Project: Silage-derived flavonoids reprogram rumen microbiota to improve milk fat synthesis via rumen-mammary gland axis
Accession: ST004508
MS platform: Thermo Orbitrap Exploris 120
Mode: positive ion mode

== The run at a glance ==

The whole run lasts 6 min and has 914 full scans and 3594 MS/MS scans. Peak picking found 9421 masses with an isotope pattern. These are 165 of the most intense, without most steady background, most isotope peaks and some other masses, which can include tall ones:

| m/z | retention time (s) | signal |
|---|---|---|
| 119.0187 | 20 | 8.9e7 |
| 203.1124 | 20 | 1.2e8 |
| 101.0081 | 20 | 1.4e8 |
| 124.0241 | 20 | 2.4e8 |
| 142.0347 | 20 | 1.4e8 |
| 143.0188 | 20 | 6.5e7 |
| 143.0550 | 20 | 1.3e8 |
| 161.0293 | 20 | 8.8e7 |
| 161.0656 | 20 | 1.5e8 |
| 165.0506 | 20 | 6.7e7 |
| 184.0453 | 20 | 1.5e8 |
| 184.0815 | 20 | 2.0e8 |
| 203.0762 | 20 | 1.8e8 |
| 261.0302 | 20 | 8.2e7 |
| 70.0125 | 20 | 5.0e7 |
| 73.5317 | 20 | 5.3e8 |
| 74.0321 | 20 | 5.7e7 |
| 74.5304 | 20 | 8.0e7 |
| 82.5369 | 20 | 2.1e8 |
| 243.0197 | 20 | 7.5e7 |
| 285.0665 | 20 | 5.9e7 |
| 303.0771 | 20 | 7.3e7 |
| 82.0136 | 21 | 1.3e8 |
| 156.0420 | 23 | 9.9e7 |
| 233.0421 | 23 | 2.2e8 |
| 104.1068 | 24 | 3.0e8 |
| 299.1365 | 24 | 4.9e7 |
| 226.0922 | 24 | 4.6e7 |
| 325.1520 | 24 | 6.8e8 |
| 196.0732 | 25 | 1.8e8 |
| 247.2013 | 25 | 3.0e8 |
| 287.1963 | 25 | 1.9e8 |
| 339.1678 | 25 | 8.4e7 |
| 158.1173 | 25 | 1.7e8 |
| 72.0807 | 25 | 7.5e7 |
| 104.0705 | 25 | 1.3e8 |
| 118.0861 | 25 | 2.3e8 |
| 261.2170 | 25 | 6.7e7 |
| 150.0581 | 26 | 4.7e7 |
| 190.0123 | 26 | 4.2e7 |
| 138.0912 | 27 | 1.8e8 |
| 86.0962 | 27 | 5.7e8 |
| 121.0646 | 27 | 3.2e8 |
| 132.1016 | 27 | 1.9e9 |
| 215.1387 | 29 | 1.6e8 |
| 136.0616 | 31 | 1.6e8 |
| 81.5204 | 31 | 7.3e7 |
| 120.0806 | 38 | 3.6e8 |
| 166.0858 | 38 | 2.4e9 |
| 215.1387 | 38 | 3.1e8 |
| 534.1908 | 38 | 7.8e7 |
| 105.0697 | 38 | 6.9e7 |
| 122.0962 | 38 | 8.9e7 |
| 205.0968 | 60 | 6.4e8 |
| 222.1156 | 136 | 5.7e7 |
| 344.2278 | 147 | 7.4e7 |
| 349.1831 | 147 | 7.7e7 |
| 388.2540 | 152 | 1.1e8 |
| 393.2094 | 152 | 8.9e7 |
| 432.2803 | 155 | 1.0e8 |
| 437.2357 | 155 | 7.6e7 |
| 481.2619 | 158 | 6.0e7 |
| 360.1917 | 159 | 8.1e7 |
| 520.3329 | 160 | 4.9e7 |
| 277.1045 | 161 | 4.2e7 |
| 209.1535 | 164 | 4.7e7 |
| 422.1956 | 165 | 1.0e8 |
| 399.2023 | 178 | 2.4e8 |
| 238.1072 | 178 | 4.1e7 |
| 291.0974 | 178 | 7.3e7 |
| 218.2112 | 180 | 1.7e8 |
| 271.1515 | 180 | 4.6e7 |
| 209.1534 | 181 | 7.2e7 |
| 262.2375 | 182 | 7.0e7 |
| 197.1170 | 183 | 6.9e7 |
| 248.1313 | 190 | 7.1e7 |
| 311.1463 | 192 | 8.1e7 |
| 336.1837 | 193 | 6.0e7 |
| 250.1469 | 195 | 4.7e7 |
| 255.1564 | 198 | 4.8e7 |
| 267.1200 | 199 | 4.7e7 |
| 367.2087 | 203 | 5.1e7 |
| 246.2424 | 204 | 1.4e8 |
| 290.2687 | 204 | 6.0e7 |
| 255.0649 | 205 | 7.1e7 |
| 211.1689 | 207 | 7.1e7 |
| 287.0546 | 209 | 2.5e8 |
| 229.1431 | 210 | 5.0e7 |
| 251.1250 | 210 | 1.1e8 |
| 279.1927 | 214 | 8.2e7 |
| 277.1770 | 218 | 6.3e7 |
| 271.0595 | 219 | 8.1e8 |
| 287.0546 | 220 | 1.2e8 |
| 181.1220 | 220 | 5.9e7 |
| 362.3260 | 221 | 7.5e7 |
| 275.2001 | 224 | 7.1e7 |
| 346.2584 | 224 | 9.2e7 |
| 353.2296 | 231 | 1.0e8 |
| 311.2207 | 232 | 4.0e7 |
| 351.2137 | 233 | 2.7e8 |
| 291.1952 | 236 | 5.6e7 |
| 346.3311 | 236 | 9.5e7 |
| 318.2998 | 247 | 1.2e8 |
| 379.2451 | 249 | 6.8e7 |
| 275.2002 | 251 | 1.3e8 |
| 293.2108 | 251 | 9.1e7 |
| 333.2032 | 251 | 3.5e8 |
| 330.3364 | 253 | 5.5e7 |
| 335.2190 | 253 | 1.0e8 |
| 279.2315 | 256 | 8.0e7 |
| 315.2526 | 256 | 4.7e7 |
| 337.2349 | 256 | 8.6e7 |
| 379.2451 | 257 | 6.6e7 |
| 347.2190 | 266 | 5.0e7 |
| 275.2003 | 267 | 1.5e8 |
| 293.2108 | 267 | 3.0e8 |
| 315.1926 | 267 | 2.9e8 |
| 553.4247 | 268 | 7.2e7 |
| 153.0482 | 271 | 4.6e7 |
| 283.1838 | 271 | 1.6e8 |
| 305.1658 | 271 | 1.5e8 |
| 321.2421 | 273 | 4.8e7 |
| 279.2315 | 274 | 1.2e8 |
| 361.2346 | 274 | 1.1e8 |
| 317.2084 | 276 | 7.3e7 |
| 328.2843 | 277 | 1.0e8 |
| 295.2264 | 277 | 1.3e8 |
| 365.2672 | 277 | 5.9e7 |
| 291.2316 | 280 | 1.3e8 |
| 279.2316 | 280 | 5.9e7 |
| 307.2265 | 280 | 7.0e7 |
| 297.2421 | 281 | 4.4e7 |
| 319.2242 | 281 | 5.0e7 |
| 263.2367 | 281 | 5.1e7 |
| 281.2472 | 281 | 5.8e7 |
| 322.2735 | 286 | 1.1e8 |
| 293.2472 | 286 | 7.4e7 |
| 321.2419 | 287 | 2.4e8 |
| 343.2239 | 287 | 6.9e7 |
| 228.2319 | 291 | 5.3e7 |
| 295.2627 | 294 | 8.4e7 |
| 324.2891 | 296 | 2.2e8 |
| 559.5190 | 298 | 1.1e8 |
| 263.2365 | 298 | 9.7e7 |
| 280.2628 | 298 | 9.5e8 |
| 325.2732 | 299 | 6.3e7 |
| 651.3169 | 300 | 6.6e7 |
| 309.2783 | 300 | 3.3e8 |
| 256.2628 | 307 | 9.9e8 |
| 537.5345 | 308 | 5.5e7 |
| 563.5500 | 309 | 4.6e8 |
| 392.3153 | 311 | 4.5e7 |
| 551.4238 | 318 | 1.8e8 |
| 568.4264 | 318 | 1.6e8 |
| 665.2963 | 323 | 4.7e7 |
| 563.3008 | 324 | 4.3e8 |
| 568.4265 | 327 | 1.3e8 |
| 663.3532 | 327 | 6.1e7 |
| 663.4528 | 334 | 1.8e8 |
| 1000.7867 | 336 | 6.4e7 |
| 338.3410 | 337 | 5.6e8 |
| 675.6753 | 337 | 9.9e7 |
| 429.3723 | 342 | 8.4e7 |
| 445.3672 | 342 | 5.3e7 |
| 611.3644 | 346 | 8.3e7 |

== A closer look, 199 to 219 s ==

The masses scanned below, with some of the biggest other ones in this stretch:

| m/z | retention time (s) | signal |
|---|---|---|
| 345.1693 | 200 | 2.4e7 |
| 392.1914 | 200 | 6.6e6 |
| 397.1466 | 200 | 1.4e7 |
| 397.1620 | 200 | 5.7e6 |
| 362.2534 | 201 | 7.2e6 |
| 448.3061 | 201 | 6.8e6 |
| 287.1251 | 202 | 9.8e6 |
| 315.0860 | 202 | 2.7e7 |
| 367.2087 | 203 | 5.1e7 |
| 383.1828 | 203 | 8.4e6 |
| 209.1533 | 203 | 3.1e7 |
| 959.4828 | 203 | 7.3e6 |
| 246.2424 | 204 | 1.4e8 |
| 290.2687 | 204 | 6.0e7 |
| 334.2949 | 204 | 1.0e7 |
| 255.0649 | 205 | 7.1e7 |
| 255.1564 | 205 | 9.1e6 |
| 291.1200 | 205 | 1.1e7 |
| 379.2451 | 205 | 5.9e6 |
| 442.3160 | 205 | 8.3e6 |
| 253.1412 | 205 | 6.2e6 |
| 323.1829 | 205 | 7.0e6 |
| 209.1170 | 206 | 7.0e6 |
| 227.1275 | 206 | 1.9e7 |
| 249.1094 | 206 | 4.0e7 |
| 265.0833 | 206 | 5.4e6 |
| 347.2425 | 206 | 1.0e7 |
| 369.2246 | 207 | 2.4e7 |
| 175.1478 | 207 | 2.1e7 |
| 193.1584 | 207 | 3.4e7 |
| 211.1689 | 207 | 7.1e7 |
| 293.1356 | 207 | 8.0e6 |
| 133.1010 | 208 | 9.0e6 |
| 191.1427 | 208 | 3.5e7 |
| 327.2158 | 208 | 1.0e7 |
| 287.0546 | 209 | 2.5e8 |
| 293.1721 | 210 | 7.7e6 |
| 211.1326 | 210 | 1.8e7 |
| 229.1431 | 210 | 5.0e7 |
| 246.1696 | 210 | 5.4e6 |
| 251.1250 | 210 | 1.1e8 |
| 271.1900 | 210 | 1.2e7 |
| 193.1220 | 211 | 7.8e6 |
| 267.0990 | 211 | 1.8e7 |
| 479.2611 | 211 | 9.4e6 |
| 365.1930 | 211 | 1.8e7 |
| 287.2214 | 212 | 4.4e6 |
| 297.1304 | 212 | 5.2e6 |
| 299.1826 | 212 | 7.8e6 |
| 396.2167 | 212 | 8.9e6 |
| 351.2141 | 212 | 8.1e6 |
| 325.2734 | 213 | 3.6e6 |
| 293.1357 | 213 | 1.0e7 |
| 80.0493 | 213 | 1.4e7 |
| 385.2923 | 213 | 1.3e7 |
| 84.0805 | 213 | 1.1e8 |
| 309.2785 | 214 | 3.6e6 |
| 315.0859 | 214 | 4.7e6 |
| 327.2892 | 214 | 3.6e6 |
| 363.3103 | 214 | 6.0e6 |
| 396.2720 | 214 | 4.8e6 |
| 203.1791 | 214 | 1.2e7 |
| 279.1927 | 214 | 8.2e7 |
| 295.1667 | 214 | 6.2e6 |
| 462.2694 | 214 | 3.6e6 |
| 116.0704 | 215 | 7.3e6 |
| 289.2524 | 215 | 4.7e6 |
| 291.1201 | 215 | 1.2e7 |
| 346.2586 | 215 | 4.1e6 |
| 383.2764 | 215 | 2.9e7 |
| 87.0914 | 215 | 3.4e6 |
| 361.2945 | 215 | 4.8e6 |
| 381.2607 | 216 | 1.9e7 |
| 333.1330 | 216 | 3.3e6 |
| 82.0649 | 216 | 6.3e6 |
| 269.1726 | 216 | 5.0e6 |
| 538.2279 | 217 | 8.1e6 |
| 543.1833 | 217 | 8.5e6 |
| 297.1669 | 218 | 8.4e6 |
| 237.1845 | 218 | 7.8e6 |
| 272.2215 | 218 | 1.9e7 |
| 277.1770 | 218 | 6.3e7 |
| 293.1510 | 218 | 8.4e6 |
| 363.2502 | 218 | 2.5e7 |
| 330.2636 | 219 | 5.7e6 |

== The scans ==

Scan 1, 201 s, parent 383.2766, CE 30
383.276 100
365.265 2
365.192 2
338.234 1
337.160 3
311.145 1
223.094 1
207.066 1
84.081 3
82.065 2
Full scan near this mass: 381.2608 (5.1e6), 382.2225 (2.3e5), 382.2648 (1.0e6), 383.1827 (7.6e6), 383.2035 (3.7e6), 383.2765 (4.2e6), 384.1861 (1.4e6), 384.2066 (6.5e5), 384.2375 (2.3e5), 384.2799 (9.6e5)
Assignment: Low-mass fragments fit 84.081 C5H10N+, 82.065 C5H8N+. The spectrum may be mixed.

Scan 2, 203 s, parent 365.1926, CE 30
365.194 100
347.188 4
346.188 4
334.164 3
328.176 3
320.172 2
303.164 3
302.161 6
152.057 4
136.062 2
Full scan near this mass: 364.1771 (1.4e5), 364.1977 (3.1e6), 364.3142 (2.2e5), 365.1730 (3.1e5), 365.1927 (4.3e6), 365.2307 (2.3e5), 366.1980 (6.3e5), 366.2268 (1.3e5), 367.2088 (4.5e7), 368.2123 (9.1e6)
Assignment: Ion formula probably C18H30NaO6+. This ion alone may not settle the call.

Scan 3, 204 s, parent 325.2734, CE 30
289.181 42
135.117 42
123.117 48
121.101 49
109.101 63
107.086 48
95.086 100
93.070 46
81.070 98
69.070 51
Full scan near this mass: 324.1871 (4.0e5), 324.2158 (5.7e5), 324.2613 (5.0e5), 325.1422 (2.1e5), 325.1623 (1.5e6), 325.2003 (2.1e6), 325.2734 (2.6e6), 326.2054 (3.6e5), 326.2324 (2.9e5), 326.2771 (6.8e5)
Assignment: Low-mass fragments fit 135.117 C10H15+, 123.117 C9H15+, 121.101 C9H13+, 109.101 C8H13+, 107.086 C8H11+, 95.086 C7H11+, 93.070 C7H9+, 81.070 C6H9+, 69.070 C5H9+. The spectrum may be mixed.

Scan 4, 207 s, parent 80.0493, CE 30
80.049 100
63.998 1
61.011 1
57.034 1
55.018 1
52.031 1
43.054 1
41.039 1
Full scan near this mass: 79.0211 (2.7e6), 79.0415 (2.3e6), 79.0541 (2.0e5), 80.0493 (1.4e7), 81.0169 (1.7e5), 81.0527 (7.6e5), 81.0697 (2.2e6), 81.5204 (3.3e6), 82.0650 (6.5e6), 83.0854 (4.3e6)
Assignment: Ion formula probably C5H6N+.

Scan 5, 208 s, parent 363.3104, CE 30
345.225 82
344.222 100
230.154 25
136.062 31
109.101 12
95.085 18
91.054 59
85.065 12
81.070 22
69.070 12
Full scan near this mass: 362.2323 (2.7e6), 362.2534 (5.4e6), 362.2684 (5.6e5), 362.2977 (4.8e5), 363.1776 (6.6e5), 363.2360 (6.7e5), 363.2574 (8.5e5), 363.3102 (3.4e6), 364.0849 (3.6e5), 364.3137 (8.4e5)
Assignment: Ion formula probably C20H43O5+. This spectrum alone may not be enough to confirm it.

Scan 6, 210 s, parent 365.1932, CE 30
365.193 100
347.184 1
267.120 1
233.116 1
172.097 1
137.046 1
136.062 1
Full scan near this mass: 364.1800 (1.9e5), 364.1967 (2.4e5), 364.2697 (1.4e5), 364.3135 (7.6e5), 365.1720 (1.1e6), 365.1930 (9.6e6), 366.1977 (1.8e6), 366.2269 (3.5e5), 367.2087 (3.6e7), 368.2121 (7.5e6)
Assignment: The ion is C18H30NaO6+. This scan alone may not settle the call.

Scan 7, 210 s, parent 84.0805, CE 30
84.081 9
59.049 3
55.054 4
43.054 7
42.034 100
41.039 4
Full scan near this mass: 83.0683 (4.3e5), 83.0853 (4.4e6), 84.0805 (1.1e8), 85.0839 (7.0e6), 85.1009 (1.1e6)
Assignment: The ion is C5H10N+. Likely class: Organonitrogen compounds.
Peaks: 84.081 C5H10N+ (precursor); 55.054 C4H7+ (loss of CH3N); 43.054 C3H7+ (loss of C2H3N); 42.034 C2H4N+ (loss of C3H6)

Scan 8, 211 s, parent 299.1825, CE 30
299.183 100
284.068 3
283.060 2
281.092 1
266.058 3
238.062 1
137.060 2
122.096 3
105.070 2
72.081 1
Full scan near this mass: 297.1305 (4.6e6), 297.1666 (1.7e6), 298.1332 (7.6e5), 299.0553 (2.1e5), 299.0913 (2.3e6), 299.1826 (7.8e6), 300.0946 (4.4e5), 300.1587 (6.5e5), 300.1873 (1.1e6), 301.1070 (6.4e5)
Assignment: Ion formula probably C14H28NaO5+. This ion alone may not settle the call.

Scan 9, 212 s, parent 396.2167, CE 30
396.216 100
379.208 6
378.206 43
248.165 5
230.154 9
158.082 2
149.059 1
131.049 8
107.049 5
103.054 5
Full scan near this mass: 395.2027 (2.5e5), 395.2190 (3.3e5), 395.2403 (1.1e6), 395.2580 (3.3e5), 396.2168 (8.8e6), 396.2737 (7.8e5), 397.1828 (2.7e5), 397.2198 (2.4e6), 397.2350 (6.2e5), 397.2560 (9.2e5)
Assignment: Ion formula probably C24H30NO4+.
Peaks: 396.216 C24H30NO4+ (precursor); 378.206 C24H28NO3+ (loss of H2O); 248.165 C15H22NO2+; 230.154 C15H20NO+; 131.049 C9H7O+; 107.049 C7H7O+; 103.054 C8H7+

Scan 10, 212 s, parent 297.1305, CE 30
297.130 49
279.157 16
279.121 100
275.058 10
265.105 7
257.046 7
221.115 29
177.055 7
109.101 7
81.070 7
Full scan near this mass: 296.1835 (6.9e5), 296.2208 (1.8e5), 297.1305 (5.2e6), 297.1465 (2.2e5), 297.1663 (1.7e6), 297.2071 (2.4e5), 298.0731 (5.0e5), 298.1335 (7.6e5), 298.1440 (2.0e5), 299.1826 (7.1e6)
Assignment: Likely formula C13H22O6 ([M+Na]+, ion C13H22NaO6+).
Peaks: 297.130 C13H22NaO6+ (precursor); 279.121 C13H20NaO5+ (loss of H2O); 265.105 C12H18NaO5+ (loss of CH4O); 221.115 C11H18NaO3+ (loss of C2H4O3); 177.055 C10H9O3+; 109.101 C8H13+; 81.070 C6H9+

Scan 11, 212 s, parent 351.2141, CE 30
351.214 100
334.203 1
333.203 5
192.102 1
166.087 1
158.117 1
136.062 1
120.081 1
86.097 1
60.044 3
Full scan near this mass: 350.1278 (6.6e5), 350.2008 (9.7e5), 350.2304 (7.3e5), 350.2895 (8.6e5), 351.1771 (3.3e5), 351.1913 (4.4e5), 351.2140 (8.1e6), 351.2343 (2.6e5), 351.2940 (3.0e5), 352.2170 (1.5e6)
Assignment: Losses from the precursor: H2O to 333.203. Low-mass fragments fit 158.117 C8H16NO2+, 136.062 C5H6N5+, 120.081 C8H10N+, 86.097 C5H12N+, 60.044 C2H6NO+. Candidate ion formulas, none certain: C16H27N6O3+ 0.49.

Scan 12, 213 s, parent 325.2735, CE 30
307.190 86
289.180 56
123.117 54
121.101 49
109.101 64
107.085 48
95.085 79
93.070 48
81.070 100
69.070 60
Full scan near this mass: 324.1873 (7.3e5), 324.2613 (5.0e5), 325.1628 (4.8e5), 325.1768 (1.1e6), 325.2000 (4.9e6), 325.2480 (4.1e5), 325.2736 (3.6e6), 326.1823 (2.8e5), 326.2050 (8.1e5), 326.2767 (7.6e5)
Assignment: The ion is C20H37O3+.
Peaks: 123.117 C9H15+; 121.101 C9H13+; 109.101 C8H13+; 107.085 C8H11+; 95.085 C7H11+; 93.070 C7H9+; 81.070 C6H9+; 69.070 C5H9+

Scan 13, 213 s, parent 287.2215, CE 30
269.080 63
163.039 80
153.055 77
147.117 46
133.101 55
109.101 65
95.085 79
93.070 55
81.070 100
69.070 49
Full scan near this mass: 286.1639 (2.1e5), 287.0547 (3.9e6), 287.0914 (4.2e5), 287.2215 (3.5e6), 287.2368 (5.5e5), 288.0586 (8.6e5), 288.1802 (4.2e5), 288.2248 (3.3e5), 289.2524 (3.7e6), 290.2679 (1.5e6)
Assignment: Likely formula C16H30O4 ([M+H]+, ion C16H31O4+). The spectrum may be mixed.
Peaks: 147.117 C11H15+; 133.101 C10H13+; 109.101 C8H13+; 95.085 C7H11+; 93.070 C7H9+; 81.070 C6H9+; 69.070 C5H9+

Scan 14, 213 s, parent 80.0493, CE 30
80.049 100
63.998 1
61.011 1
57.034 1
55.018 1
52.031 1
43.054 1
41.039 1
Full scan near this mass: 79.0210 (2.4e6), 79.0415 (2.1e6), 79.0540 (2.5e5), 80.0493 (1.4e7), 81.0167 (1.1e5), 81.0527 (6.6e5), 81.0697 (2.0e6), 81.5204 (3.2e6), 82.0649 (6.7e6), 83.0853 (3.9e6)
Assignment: Ion formula probably C5H6N+.

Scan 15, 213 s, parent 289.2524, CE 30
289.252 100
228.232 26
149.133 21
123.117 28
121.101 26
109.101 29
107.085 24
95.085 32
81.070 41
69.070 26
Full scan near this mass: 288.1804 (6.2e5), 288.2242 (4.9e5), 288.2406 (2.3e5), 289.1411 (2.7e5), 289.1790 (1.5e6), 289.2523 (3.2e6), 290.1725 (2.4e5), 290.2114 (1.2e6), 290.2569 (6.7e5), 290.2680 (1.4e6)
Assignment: The ion is C20H33O+.
Peaks: 289.252 C20H33O+ (precursor); 149.133 C11H17+; 123.117 C9H15+; 121.101 C9H13+; 109.101 C8H13+; 107.085 C8H11+; 95.085 C7H11+; 81.070 C6H9+; 69.070 C5H9+

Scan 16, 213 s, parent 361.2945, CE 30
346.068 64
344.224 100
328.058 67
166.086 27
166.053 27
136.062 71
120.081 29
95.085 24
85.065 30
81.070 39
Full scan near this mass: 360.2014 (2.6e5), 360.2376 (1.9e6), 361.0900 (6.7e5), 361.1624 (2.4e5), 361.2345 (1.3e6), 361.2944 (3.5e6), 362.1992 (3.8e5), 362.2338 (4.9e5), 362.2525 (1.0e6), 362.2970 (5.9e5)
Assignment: Low-mass fragments fit 136.062 C5H6N5+, 120.081 C8H10N+, 95.085 C7H11+, 85.065 C5H9O+, 81.070 C6H9+.

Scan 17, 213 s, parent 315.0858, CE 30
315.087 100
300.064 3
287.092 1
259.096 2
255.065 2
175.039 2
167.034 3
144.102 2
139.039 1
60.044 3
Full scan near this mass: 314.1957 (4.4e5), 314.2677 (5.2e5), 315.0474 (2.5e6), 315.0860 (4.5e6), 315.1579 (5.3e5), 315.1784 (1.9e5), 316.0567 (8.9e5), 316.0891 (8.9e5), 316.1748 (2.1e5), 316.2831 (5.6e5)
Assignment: Likely formula C17H14O6 ([M+H]+, ion C17H15O6+).
Peaks: 315.087 C17H15O6+ (precursor); 300.064 C16H12O6+•; 287.092 C16H15O5+ (loss of CO); 259.096 C15H15O4+ (loss of C2O2); 255.065 C15H11O4+ (loss of C2H4O2); 175.039 C10H7O3+; 167.034 C8H7O4+; 139.039 C7H7O3+

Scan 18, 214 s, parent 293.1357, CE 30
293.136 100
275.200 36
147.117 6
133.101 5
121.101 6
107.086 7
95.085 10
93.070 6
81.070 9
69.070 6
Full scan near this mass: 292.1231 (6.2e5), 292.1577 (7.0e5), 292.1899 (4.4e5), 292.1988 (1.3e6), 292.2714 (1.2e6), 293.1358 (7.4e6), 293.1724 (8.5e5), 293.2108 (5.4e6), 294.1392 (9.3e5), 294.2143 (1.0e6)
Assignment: Ion formula probably C14H22NaO5+.
Peaks: 293.136 C14H22NaO5+ (precursor); 147.117 C11H15+; 133.101 C10H13+; 121.101 C9H13+; 107.086 C8H11+; 95.085 C7H11+; 93.070 C7H9+; 81.070 C6H9+; 69.070 C5H9+

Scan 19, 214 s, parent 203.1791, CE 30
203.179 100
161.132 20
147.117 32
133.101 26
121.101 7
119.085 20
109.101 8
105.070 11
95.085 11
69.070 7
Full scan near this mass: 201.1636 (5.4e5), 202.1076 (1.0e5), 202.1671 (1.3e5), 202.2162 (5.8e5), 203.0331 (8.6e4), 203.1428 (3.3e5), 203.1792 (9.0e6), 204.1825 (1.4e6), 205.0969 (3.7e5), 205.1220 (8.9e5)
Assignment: The ion is C15H23+.
Peaks: 203.179 C15H23+ (precursor); 161.132 C12H17+ (loss of C3H6); 147.117 C11H15+ (loss of C4H8); 133.101 C10H13+ (loss of C5H10); 121.101 C9H13+ (loss of C6H10); 119.085 C9H11+ (loss of C6H12); 109.101 C8H13+ (loss of C7H10); 105.070 C8H9+ (loss of C7H14); 95.085 C7H11+; 69.070 C5H9+

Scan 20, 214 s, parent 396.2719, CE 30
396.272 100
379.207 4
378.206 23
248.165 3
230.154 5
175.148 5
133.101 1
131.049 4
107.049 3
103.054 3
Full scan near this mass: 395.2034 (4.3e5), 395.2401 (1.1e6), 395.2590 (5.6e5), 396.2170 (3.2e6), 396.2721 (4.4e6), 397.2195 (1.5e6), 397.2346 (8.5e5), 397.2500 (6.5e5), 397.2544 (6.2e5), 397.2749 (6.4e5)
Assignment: Low-mass fragments fit 107.049 C7H7O+, 103.054 C8H7+.

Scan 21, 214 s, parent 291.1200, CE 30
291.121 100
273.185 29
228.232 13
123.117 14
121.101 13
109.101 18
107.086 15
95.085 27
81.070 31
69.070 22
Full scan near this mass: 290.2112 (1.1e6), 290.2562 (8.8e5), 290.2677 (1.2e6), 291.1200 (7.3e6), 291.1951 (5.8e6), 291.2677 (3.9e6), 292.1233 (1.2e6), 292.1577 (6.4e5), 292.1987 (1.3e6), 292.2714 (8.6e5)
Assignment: Likely formula C14H20O5 ([M+Na]+, ion C14H20NaO5+). The spectrum may be mixed.
Peaks: 291.121 C14H20NaO5+ (precursor); 123.117 C9H15+; 121.101 C9H13+; 109.101 C8H13+; 107.086 C8H11+; 95.085 C7H11+; 81.070 C6H9+; 69.070 C5H9+

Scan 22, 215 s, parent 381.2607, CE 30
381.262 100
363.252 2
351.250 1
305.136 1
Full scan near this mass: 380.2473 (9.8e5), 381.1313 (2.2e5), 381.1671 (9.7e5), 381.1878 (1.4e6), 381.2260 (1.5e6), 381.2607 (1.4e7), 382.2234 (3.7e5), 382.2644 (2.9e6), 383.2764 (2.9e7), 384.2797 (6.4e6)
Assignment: Ion formula probably C20H38NaO5+.

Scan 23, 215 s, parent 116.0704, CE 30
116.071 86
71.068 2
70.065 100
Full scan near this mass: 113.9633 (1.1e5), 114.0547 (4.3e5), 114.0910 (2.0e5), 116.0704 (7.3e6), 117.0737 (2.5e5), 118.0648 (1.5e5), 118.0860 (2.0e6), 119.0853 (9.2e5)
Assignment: C5H9NO2, seen as [M+H]+; assigned to Proline, O=C(O)C1CCCN1. Likely class: Carboxylic acids and derivatives.
Peaks: 116.071 C5H10NO2+ (precursor); 70.065 C4H8N+ pyrrolinium (proline/pyrrolidine immonium)
Chance of each structure for C5H9NO2 [M+H]+: Proline, O=C(O)C1CCCN1 (0.92); something else (0.08)

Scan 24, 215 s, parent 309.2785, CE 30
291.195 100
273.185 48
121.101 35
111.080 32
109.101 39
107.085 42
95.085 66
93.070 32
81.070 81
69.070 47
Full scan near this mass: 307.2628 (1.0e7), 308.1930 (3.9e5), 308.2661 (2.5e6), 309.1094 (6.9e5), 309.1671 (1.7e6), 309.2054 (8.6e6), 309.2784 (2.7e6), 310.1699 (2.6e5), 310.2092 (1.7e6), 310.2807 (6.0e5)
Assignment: The ion is C20H37O2+. The spectrum may be mixed.
Peaks: 121.101 C9H13+; 111.080 C7H11O+; 109.101 C8H13+; 107.085 C8H11+; 95.085 C7H11+; 93.070 C7H9+; 81.070 C6H9+; 69.070 C5H9+

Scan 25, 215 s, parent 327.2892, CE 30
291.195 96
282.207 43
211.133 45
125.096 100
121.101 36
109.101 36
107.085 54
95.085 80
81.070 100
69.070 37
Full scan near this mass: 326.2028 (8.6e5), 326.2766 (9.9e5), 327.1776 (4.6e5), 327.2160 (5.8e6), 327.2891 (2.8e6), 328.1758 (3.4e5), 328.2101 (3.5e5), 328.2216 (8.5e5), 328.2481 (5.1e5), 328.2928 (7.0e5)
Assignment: Low-mass fragments fit 125.096 C8H13O+, 121.101 C9H13+, 109.101 C8H13+, 107.085 C8H11+, 95.085 C7H11+, 81.070 C6H9+, 69.070 C5H9+. The spectrum may be mixed.

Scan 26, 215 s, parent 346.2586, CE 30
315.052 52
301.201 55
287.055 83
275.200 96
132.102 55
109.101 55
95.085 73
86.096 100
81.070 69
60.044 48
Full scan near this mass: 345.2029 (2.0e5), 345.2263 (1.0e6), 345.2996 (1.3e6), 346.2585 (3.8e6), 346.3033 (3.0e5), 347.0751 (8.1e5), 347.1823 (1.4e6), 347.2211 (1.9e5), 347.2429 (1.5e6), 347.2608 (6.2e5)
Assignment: The ion is C18H36NO5+.
Peaks: 301.201 C16H29O5+ (loss of C2H7N); 275.200 C18H27O2+; 109.101 C8H13+; 95.085 C7H11+; 81.070 C6H9+

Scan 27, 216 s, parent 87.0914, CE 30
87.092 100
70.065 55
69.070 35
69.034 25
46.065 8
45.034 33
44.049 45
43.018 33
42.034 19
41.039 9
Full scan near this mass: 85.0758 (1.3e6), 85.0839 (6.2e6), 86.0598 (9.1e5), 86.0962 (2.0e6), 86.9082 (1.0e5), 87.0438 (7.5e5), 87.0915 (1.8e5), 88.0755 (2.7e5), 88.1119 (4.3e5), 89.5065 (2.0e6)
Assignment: The ion is C4H11N2+.
Peaks: 87.092 C4H11N2+ (precursor); 70.065 C4H8N+ (loss of NH3); 46.065 C2H8N+ (loss of C2H3N); 44.049 C2H6N+ (loss of C2H5N); 42.034 C2H4N+ (loss of C2H7N); 41.039 C3H5+ (loss of CH6N2)

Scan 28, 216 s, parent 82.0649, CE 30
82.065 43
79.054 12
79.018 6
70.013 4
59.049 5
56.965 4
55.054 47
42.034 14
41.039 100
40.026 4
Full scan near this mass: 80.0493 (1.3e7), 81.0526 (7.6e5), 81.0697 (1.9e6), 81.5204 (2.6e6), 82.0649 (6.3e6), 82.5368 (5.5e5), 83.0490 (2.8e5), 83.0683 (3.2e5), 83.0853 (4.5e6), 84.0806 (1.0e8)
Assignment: The ion is C5H8N+.
Peaks: 82.065 C5H8N+ (precursor); 55.054 C4H7+ (loss of HCN); 42.034 C2H4N+ (loss of C3H4); 41.039 C3H5+ (loss of C2H3N)

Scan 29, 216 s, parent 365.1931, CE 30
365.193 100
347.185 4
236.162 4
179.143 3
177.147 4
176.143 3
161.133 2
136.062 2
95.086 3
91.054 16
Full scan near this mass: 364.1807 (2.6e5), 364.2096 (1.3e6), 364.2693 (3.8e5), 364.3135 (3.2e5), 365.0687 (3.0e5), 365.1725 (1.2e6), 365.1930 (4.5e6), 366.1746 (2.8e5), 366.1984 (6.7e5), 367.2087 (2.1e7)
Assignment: Likely formula C18H30O6 ([M+Na]+, ion C18H30NaO6+).
Peaks: 365.193 C18H30NaO6+ (precursor); 179.143 C12H19O+; 161.133 C12H17+; 95.086 C7H11+; 91.054 C7H7+

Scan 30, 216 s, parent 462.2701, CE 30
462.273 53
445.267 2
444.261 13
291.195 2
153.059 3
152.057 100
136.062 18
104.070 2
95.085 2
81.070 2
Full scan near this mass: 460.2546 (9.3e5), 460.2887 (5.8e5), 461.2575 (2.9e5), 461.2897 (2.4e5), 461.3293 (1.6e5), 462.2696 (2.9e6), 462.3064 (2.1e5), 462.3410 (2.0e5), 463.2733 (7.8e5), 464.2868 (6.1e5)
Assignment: Candidate ion formulas, none certain: C23H36N5O5+ 0.72. If right, neutral C23H35N5O5, [M+H]+. Under C23H36N5O5+: assigned product ions: 444.261 C23H34N5O4+, 152.057 C5H6N5O+, 136.062 C5H6N5+.

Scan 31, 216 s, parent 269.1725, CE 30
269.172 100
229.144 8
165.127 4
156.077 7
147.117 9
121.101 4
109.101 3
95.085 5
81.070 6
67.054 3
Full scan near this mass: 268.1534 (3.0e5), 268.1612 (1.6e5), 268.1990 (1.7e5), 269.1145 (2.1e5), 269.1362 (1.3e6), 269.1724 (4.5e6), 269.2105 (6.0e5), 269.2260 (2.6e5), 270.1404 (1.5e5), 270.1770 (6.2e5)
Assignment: Low-mass fragments fit 165.127 C11H17O+, 156.077 C6H10N3O2+, 67.054 C5H7+.

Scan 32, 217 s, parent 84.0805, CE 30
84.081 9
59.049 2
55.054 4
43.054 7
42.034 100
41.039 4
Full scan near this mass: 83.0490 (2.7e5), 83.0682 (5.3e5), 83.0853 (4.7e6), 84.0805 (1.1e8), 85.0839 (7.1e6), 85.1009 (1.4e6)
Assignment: The ion is C5H10N+. Likely class: Organonitrogen compounds.
Peaks: 84.081 C5H10N+ (precursor); 43.054 C3H7+ (loss of C2H3N); 42.034 C2H4N+ (loss of C3H6)

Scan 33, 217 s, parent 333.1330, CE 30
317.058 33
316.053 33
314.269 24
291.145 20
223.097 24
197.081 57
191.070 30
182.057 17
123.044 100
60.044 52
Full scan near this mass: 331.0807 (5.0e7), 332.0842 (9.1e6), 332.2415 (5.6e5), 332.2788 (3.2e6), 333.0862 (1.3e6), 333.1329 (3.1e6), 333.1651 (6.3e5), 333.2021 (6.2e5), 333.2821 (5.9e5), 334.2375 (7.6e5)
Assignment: Ion formula probably C18H21O6+. The spectrum may be mixed.
Peaks: 223.097 C12H15O4+; 197.081 C10H13O4+; 191.070 C11H11O3+; 182.057 C9H10O4+•; 123.044 C7H7O2+
Chance of each structure for C18H20O6 [M+H]+: Lonchocarpan, COc1cc(O)c(OC)c(OC)c1C1COc2cc(O)ccc2C1 (0.09); COc1cc(OC)c(C2COc3cc(O)ccc3C2)c(O)c1OC (0.04); COc1cc(C2COc3cc(O)ccc3C2)c(O)c(OC)c1OC (0.04); something else (0.83)

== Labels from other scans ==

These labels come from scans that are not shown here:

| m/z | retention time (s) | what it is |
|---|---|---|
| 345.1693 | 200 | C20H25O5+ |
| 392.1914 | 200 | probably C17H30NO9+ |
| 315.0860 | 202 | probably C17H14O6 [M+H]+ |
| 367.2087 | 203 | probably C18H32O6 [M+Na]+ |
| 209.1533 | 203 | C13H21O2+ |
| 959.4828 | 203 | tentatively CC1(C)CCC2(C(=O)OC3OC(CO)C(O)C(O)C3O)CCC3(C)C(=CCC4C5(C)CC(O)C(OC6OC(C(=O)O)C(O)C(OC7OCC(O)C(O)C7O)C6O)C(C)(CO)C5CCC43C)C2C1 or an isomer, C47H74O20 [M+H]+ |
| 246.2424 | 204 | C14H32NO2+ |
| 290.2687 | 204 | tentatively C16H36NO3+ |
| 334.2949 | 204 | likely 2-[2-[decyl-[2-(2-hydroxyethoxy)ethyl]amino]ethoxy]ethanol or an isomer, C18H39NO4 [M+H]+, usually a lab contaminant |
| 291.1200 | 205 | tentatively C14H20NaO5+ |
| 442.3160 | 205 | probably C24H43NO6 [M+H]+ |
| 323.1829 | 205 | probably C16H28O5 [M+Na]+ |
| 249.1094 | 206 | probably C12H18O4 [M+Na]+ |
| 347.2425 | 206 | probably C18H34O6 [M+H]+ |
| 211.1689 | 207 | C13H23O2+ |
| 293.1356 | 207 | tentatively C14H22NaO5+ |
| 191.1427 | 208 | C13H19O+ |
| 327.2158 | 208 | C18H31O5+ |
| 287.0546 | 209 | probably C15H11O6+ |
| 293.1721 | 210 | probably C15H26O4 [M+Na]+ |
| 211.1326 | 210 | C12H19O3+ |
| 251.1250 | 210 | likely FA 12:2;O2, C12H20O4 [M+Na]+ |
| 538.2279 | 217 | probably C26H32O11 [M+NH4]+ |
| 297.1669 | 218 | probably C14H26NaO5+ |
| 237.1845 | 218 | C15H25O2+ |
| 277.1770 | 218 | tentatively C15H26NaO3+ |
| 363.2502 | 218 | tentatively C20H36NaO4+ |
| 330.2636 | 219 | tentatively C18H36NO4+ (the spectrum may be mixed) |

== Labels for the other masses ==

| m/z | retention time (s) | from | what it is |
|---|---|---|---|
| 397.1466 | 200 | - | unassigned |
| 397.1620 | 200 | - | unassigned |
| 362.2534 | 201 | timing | probably [M+NH4]+ of the molecule that gives 367.2087 (C18H32O6) |
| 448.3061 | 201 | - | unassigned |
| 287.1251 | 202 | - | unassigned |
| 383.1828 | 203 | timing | probably [M+K]+ of the molecule that gives 367.2087 (C18H32O6) |
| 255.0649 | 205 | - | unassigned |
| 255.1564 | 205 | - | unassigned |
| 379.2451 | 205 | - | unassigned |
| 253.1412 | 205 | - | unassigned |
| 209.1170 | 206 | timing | probably [M+H-H2O]+ of the molecule that gives 249.1094 (C12H18O4) |
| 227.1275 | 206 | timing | probably [M+H]+ of the molecule that gives 249.1094 (C12H18O4) |
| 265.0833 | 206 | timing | probably [M+K]+ of the molecule that gives 249.1094 (C12H18O4) |
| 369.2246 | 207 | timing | probably [M+Na]+ of the molecule that gives 347.2425 (C18H34O6) |
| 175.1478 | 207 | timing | probably [M+H-2H2O]+ of the molecule that gives 211.1689 (C13H22O2) |
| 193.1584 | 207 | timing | probably [M+H-H2O]+ of the molecule that gives 211.1689 (C13H22O2) |
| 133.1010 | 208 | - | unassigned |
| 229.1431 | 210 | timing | probably [M+H]+ of the molecule that gives 251.1250 (likely FA 12:2;O2) |
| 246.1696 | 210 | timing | probably [M+NH4]+ of the molecule that gives 251.1250 (likely FA 12:2;O2) |
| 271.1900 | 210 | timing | probably [M+H]+ of the molecule that gives 293.1721 (C15H26O4) |
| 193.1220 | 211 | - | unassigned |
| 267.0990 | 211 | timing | probably [M+K]+ of the molecule that gives 251.1250 (likely FA 12:2;O2) |
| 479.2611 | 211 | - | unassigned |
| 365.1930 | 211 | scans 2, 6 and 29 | probably C18H30O6 [M+Na]+ |
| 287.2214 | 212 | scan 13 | probably C16H30O4 [M+H]+ (the spectrum may be mixed) |
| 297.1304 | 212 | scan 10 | probably C13H22O6 [M+Na]+ |
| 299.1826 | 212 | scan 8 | tentatively C14H28NaO5+ |
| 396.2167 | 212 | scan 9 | tentatively C24H30NO4+ |
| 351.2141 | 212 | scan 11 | unassigned |
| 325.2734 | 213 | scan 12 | C20H37O3+ |
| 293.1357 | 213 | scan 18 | tentatively C14H22NaO5+ |
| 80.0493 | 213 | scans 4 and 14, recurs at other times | tentatively C5H6N+ (perhaps background, or a peak's tail) |
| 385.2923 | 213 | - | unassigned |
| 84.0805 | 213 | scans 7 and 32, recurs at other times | C5H10N+ (perhaps background, or a peak's tail) |
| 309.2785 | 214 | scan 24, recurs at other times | C20H37O2+ (the spectrum may be mixed) (perhaps background, or a peak's tail) |
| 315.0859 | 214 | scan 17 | probably C17H14O6 [M+H]+ |
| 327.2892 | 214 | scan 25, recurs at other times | unassigned (perhaps background, or a peak's tail) |
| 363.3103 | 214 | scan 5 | tentatively C20H43O5+ |
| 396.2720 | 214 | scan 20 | unassigned |
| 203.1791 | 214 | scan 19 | C15H23+ |
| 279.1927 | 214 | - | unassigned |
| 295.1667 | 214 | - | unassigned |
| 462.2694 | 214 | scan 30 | unassigned |
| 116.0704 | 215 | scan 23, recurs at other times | Proline, C5H9NO2 [M+H]+ (perhaps background, or a peak's tail) |
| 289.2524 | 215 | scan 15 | C20H33O+ |
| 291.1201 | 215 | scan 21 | probably C14H20O5 [M+Na]+ (the spectrum may be mixed) |
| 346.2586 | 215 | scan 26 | C18H36NO5+ |
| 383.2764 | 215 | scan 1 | unassigned |
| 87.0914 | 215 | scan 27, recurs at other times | C4H11N2+ (perhaps background, or a peak's tail) |
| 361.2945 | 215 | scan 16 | unassigned |
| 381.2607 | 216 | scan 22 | tentatively C20H38NaO5+ |
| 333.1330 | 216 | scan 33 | tentatively C18H21O6+ (the spectrum may be mixed) |
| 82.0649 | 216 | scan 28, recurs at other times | C5H8N+ (perhaps background, or a peak's tail) |
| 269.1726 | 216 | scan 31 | unassigned |
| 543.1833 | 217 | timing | probably [M+Na]+ of the molecule that gives 538.2279 (C26H32O11) |
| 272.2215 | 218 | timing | probably [M+NH4]+ of the molecule that gives 277.1770 (tentatively C15H26O3) |
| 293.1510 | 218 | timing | probably [M+K]+ of the molecule that gives 277.1770 (tentatively C15H26O3) |

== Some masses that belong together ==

- At 203 s, 3 masses probably come from one molecule, C18H32O6: 367.2087 [M+Na]+, 362.2534 [M+NH4]+ and 383.1828 [M+K]+.
- At 206 s, 4 masses probably come from one molecule, C12H18O4: 249.1094 [M+Na]+, 227.1275 [M+H]+, 265.0833 [M+K]+ and 209.1170 [M+H-H2O]+.
- At 206 s, 2 masses probably come from one molecule, C18H34O6: 347.2425 [M+H]+ and 369.2246 [M+Na]+.
- At 207 s, 3 masses probably come from one molecule, C13H22O2: 211.1689 [M+H]+, 193.1584 [M+H-H2O]+ and 175.1478 [M+H-2H2O]+.
- At 210 s, 2 masses probably come from one molecule, C15H26O4: 293.1721 [M+Na]+ and 271.1900 [M+H]+.
- At 210 s, 4 masses probably come from one molecule, likely FA 12:2;O2 (C12H20O4): 251.1250 [M+Na]+, 229.1431 [M+H]+, 246.1696 [M+NH4]+ and 267.0990 [M+K]+.
- At 217 s, 2 masses probably come from one molecule, C26H32O11: 538.2279 [M+NH4]+ and 543.1833 [M+Na]+.
- At 218 s, 3 masses probably come from one molecule, C15H26O3: 277.1770 [M+Na]+, 272.2215 [M+NH4]+ and 293.1510 [M+K]+.